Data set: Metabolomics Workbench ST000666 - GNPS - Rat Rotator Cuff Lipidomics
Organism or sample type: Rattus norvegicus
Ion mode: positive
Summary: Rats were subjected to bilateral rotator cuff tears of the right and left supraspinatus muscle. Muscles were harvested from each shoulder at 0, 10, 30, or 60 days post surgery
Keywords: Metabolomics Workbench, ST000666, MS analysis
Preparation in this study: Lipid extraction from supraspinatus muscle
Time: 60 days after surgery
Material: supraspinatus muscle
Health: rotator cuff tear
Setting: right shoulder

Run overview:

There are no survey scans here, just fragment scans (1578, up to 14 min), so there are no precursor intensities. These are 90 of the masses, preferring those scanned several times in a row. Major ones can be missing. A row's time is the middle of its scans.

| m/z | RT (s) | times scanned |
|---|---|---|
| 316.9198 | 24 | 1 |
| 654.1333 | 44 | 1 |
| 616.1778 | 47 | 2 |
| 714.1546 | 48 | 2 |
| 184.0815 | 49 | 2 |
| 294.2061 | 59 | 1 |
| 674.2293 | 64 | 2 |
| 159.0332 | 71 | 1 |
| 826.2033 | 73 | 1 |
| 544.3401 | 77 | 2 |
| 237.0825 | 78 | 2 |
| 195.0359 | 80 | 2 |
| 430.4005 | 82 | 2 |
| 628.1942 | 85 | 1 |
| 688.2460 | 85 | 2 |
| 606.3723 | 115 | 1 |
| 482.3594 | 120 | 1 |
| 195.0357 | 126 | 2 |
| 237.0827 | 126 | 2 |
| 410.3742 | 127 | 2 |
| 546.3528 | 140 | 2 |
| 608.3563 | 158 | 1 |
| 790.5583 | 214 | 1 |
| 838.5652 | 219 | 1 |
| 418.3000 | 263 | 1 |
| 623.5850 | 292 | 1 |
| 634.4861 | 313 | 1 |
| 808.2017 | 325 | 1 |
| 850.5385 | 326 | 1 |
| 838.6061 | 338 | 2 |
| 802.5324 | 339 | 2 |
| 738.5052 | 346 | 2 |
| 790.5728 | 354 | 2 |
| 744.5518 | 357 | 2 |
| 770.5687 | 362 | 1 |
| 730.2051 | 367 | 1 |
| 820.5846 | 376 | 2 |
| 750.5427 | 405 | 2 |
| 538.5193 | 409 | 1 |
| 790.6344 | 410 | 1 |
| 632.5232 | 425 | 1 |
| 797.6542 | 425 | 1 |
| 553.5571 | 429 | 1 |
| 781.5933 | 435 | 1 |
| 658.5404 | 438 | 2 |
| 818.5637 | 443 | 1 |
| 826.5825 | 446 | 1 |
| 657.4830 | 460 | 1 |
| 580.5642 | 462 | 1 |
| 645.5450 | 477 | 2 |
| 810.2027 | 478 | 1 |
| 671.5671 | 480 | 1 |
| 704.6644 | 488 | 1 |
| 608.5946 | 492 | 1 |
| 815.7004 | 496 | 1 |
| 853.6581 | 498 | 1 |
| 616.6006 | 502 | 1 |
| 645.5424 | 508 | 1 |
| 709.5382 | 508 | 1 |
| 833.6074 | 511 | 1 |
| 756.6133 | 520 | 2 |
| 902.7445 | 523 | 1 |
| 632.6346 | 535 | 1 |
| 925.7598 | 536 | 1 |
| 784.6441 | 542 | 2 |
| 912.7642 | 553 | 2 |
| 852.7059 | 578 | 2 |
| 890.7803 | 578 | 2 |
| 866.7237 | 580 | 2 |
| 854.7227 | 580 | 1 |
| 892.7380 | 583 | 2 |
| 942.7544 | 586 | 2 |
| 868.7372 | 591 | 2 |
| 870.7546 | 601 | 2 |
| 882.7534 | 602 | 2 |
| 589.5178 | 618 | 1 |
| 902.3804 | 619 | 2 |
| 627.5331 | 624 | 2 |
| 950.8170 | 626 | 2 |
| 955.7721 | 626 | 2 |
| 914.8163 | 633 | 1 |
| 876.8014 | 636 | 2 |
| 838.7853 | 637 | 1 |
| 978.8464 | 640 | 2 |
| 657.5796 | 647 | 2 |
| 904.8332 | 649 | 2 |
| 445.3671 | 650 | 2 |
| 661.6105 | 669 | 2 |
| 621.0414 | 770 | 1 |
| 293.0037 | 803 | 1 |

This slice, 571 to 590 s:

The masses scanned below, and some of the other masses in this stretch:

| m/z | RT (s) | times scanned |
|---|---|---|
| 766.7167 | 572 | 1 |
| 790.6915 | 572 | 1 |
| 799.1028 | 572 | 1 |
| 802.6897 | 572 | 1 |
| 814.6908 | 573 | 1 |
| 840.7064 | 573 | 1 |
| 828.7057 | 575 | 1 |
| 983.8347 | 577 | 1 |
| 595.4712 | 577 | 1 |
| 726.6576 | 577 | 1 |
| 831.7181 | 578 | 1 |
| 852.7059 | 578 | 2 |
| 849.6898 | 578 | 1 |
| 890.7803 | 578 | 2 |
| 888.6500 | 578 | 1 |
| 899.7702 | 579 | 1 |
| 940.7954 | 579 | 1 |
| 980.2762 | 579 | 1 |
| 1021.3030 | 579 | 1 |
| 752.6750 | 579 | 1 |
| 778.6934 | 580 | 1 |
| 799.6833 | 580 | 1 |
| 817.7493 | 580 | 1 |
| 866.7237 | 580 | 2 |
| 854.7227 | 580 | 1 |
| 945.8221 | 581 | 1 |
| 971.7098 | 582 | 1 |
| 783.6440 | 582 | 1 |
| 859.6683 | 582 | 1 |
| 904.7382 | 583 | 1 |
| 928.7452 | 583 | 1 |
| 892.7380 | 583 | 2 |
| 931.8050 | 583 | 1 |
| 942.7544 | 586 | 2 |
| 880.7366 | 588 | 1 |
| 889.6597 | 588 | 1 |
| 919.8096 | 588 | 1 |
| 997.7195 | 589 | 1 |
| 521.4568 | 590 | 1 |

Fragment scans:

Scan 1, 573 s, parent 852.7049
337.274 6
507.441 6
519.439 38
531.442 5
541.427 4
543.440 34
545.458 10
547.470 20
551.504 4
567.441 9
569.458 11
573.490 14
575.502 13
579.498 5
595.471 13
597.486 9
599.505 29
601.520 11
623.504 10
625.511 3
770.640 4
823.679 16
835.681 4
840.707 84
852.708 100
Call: Best ion formula, uncertain: C54H94NO6+. This scan alone may not settle the call.
Assigned peaks: 337.274 = C21H37O3+; 507.441 = C32H59O4+; 519.439 = C33H59O4+; 531.442 = C34H59O4+; 541.427 = C35H57O4+; 543.440 = C35H59O4+; 545.458 = C35H61O4+; 547.470 = C35H63O4+; 551.504 = C35H67O4+; 567.441 = C37H59O4+; 569.458 = C37H61O4+; 573.490 = C37H65O4+; 575.502 = C37H67O4+; 579.498 = C36H67O5+; 595.471 = C39H63O4+; 597.486 = C39H65O4+; 599.505 = C39H67O4+; 601.520 = C39H69O4+; 623.504 = C41H67O4+; 823.679 = C53H91O6+ loss of CH3N; 835.681 = C54H91O6+ loss of NH3; 852.708 = precursor

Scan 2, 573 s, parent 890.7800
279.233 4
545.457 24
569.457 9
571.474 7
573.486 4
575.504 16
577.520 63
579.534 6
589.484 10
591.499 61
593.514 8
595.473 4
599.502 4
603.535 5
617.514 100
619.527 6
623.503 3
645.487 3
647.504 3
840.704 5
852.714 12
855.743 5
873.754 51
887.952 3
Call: Best ion formula, uncertain: C55H104NO7+.
Assigned peaks: 545.457 = C35H61O4+; 575.504 = C37H67O4+; 577.520 = C37H69O4+; 579.534 = C37H71O4+; 589.484 = C37H65O5+; 591.499 = C37H67O5+; 593.514 = C37H69O5+; 603.535 = C39H71O4+; 617.514 = C39H69O5+; 855.743 = C55H99O6+ loss of H2O + NH3; 873.754 = C55H101O7+ loss of NH3

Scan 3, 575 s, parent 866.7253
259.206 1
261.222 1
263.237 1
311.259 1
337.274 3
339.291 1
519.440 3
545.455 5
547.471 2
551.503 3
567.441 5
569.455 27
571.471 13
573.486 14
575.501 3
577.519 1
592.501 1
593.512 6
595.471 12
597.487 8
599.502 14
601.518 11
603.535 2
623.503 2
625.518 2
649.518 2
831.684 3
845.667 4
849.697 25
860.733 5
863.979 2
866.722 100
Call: Level 3: TG 52:7 | C55H92O6 | [M+NH4]+.
Assigned peaks: 337.274 = C21H37O3+; 519.440 = C33H59O4+; 545.455 = C35H61O4+; 547.471 = C35H63O4+; 551.503 = C35H67O4+; 567.441 = C37H59O4+; 569.455 = C37H61O4+; 571.471 = C37H63O4+; 573.486 = C37H65O4+; 575.501 = C37H67O4+; 577.519 = C37H69O4+; 593.512 = C37H69O5+; 595.471 = C39H63O4+; 597.487 = C39H65O4+; 599.502 = C39H67O4+; 601.518 = C39H69O4+; 603.535 = C39H71O4+; 623.503 = C41H67O4+; 625.518 = C41H69O4+; 649.518 = C43H69O4+; 831.684 = C55H91O5+ loss of H2O + NH3; 849.697 = C55H93O6+ loss of NH3; 866.722 = precursor

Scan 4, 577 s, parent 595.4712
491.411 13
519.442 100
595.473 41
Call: Candidate ion formulas, none certain: C39H63O4+ 0.77. If C39H63O4+: peaks explained: 519.442 C33H59O4+, 491.411 C31H55O4+.

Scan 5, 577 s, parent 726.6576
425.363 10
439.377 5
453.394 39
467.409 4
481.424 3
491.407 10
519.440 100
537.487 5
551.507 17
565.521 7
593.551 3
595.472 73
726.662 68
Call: triacylglycerol; TG 41:0; C44H84O6; [M+NH4]+.
Assigned peaks: 425.363 = C26H49O4+; 439.377 = C27H51O4+; 453.394 = C28H53O4+; 467.409 = C29H55O4+; 537.487 = C34H65O4+; 565.521 = C36H69O4+; 726.662 = precursor

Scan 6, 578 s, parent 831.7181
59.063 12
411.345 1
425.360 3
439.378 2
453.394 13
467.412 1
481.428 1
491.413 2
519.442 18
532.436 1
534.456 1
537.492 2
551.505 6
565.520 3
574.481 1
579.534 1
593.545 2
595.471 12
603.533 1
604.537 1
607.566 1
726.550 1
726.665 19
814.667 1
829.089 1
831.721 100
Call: Best ion formula, uncertain: C51H95N2O6+. Another ion of the same compound would help confirm this.
Assigned peaks: 439.378 = C27H51O4+; 453.394 = C28H53O4+; 467.412 = C29H55O4+; 519.442 = C33H59O4+; 532.436 = C33H58NO4+; 537.492 = C37H63NO+•; 551.505 = C35H67O4+; 565.520 = C36H69O4+; 574.481 = C36H64NO4+; 579.534 = C37H71O4+; 595.471 = C34H63N2O6+; 607.566 = C39H75O4+; 831.721 = precursor

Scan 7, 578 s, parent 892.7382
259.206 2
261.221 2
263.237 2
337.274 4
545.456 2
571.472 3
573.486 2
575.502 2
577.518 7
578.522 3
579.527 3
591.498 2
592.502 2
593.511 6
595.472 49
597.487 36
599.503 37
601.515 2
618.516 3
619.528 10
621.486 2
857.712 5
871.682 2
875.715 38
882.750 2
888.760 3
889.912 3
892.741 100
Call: [M+NH4]+ of TG 54:8, C57H94O6 (rule-based lipid annotation).
Assigned peaks: 259.206 = C18H27O+; 261.221 = C18H29O+; 263.237 = C18H31O+; 337.274 = C21H37O3+; 571.472 = C37H63O4+; 573.486 = C37H65O4+; 577.518 = C37H69O4+; 591.498 = C37H67O5+; 593.511 = C37H69O5+; 595.472 = C39H63O4+; 597.487 = C39H65O4+; 599.503 = C39H67O4+; 619.528 = C39H71O5+; 875.715 = C57H95O6+ loss of NH3; 892.741 = precursor

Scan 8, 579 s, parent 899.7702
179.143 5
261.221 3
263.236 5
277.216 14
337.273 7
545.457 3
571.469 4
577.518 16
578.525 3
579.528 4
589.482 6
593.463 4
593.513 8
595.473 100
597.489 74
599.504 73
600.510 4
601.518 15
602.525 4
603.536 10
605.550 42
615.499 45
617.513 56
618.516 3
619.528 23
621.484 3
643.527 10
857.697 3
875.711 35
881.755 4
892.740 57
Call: Best ion formula, uncertain: C57H103O7+.
Assigned peaks: 179.143 = C12H19O+; 263.236 = C18H31O+; 277.216 = C18H29O2+; 337.273 = C21H37O3+; 577.518 = C37H69O4+; 589.482 = C37H65O5+; 593.513 = C37H69O5+; 597.489 = C39H65O4+; 599.504 = C39H67O4+; 601.518 = C39H69O4+; 603.536 = C39H71O4+; 605.550 = C39H73O4+; 615.499 = C39H67O5+; 617.513 = C39H69O5+; 619.528 = C39H71O5+; 643.527 = C41H71O5+

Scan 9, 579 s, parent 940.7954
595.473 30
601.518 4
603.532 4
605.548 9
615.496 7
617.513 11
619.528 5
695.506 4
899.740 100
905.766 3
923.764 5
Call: Best ion formula, uncertain: C59H106NO7+. Another ion of the same compound would help confirm this.

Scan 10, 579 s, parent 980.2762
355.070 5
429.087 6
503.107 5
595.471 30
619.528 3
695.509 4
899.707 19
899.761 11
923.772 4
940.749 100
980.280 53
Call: Likely siloxane background ion. This scan alone may not settle the call.

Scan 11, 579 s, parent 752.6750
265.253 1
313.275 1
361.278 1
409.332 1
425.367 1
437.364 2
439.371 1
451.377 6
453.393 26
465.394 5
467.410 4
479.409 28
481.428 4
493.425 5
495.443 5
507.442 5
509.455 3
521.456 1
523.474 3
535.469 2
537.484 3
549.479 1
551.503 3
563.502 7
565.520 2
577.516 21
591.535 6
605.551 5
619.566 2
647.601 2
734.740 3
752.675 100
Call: Level 3: TG 43:1 | C46H86O6 | [M+NH4]+.
Assigned peaks: 313.275 = C19H37O3+; 437.364 = C27H49O4+; 451.377 = C28H51O4+; 453.393 = C28H53O4+; 465.394 = C29H53O4+; 467.410 = C29H55O4+; 479.409 = C30H55O4+; 481.428 = C30H57O4+; 493.425 = C31H57O4+; 495.443 = C31H59O4+; 507.442 = C32H59O4+; 509.455 = C32H61O4+; 521.456 = C33H61O4+; 523.474 = C33H63O4+; 551.503 = C35H67O4+; 563.502 = C36H67O4+; 565.520 = C36H69O4+; 591.535 = C38H71O4+; 605.551 = C39H73O4+; 619.566 = C40H75O4+; 752.675 = precursor

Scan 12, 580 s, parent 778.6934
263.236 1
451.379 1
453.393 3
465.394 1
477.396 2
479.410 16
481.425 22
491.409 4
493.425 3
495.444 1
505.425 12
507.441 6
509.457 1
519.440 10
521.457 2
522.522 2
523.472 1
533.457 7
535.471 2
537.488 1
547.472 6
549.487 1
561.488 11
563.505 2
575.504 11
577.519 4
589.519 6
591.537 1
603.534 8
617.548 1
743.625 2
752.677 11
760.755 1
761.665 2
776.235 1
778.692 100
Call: The ion is C48H92NO6+. Likely class: Glycerolipids.
Assigned peaks: 263.236 = C18H31O+; 453.393 = C28H53O4+; 477.396 = C30H53O4+; 479.410 = C30H55O4+; 481.425 = C30H57O4+; 491.409 = C31H55O4+; 493.425 = C31H57O4+; 505.425 = C32H57O4+; 507.441 = C32H59O4+; 519.440 = C33H59O4+; 521.457 = C33H61O4+; 523.472 = C33H63O4+; 533.457 = C34H61O4+; 535.471 = C34H63O4+; 537.488 = C34H65O4+; 547.472 = C35H63O4+; 549.487 = C35H65O4+; 561.488 = C36H65O4+; 563.505 = C36H67O4+; 575.504 = C37H67O4+; 577.519 = C37H69O4+; 589.519 = C38H69O4+; 591.537 = C38H71O4+; 603.534 = C39H71O4+; 752.677 = C46H90NO6+ loss of C2H2; 761.665 = C48H89O6+ loss of NH3; 778.692 = precursor

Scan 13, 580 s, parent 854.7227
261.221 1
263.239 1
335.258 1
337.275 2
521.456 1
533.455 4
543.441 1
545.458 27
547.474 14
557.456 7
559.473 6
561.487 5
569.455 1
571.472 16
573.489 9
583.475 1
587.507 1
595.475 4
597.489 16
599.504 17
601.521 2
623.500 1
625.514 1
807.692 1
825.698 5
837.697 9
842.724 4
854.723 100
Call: Lipid: TG 51:6 (C54H92O6, [M+NH4]+).
Assigned peaks: 261.221 = C18H29O+; 337.275 = C21H37O3+; 521.456 = C33H61O4+; 533.455 = C34H61O4+; 543.441 = C35H59O4+; 545.458 = C35H61O4+; 547.474 = C35H63O4+; 557.456 = C36H61O4+; 559.473 = C36H63O4+; 561.487 = C36H65O4+; 569.455 = C37H61O4+; 571.472 = C37H63O4+; 573.489 = C37H65O4+; 583.475 = C38H63O4+; 595.475 = C39H63O4+; 597.489 = C39H65O4+; 599.504 = C39H67O4+; 601.521 = C39H69O4+; 825.698 = C53H93O6+ loss of CH3N; 837.697 = C54H93O6+ loss of NH3; 854.723 = precursor

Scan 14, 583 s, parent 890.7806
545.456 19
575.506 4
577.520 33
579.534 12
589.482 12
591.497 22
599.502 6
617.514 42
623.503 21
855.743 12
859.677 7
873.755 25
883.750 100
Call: The ion is C55H104NO7+. Likely class: Glycerolipids.
Assigned peaks: 545.456 = C35H61O4+; 577.520 = C37H69O4+; 579.534 = C37H71O4+; 589.482 = C37H65O5+; 591.497 = C37H67O5+; 617.514 = C39H69O5+; 855.743 = C55H99O6+ loss of H2O + NH3; 873.755 = C55H101O7+ loss of NH3

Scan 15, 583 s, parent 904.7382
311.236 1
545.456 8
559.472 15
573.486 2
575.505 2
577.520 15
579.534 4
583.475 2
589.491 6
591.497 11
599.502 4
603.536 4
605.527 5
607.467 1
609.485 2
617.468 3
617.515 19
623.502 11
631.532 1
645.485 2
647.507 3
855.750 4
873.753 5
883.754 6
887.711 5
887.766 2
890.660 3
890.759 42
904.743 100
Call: Lipid: TG 55:9 (C58H94O6, [M+NH4]+). Only the total of carbons and double bonds is known.
Assigned peaks: 545.456 = C35H61O4+; 559.472 = C36H63O4+; 573.486 = C37H65O4+; 575.505 = C37H67O4+; 577.520 = C37H69O4+; 579.534 = C37H71O4+; 591.497 = C37H67O5+; 599.502 = C39H67O4+; 603.536 = C39H71O4+; 605.527 = C42H69O2+; 617.515 = C39H69O5+; 623.502 = C41H67O4+; 645.485 = C43H65O4+; 647.507 = C43H67O4+; 887.711 = C58H95O6+ loss of NH3; 904.743 = precursor

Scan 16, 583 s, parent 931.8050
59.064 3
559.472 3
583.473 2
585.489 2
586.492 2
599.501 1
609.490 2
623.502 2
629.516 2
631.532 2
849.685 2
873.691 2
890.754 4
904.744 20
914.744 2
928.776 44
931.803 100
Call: Best ion formula, uncertain: C57H107N2O7+. Another ion of the same compound would help confirm this.

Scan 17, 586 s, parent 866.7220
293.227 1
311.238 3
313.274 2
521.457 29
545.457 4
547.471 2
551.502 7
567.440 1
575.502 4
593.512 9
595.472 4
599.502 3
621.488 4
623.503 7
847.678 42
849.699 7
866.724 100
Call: triacylglycerol; TG 52:7; C55H92O6; [M+NH4]+.
Assigned peaks: 311.238 = C22H31O+; 313.274 = C19H37O3+; 521.457 = C33H61O4+; 545.457 = C35H61O4+; 547.471 = C35H63O4+; 551.502 = C35H67O4+; 575.502 = C37H67O4+; 593.512 = C37H69O5+; 595.472 = C39H63O4+; 599.502 = C39H67O4+; 621.488 = C41H65O4+; 623.503 = C41H67O4+; 849.699 = C55H93O6+ loss of NH3; 866.724 = precursor

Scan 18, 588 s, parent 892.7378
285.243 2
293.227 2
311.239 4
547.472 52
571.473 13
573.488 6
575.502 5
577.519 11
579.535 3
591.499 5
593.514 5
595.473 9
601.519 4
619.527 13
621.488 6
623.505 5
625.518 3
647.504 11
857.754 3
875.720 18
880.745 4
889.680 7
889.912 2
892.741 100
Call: Level 3: TG 54:8 | C57H94O6 | [M+NH4]+. Only the total of carbons and double bonds is known.
Assigned peaks: 285.243 = C17H33O3+; 311.239 = C22H31O+; 547.472 = C35H63O4+; 571.473 = C37H63O4+; 573.488 = C37H65O4+; 575.502 = C37H67O4+; 577.519 = C37H69O4+; 579.535 = C37H71O4+; 591.499 = C37H67O5+; 593.514 = C37H69O5+; 595.473 = C39H63O4+; 601.519 = C39H69O4+; 619.527 = C39H71O5+; 621.488 = C41H65O4+; 623.505 = C41H67O4+; 625.518 = C41H69O4+; 647.504 = C43H67O4+; 892.741 = precursor

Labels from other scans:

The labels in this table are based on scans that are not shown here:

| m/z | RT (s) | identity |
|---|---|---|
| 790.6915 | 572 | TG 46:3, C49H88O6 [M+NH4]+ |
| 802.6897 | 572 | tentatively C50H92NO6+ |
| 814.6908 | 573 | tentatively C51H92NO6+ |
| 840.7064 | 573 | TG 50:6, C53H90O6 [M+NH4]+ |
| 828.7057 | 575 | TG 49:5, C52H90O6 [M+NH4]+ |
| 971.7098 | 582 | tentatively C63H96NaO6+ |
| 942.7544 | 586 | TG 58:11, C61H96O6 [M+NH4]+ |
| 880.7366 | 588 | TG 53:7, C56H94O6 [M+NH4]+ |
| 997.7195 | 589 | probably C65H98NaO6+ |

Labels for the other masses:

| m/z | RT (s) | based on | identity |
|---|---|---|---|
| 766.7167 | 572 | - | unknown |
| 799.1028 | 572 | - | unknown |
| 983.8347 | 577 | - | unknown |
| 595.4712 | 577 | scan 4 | unknown |
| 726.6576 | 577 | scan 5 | TG 41:0, C44H84O6 [M+NH4]+ |
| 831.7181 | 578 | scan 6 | tentatively C51H95N2O6+ |
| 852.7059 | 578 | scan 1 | tentatively C54H94NO6+ |
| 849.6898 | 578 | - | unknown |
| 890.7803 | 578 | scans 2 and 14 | tentatively C55H104NO7+ |
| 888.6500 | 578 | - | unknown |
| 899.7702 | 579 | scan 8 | tentatively C57H103O7+ |
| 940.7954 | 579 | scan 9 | tentatively C59H106NO7+ |
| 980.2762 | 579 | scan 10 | probably a siloxane background ion |
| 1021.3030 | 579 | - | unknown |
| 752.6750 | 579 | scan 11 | TG 43:1, C46H86O6 [M+NH4]+ |
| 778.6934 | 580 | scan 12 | C48H92NO6+ |
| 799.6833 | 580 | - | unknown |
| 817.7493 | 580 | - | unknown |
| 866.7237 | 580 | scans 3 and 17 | TG 52:7, C55H92O6 [M+NH4]+ |
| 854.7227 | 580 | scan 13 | TG 51:6, C54H92O6 [M+NH4]+ |
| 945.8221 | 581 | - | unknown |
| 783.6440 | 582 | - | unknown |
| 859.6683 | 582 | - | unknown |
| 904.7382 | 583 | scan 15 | TG 55:9, C58H94O6 [M+NH4]+ |
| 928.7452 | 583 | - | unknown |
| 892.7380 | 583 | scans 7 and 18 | TG 54:8, C57H94O6 [M+NH4]+ |
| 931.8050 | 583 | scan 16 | tentatively C57H107N2O7+ |
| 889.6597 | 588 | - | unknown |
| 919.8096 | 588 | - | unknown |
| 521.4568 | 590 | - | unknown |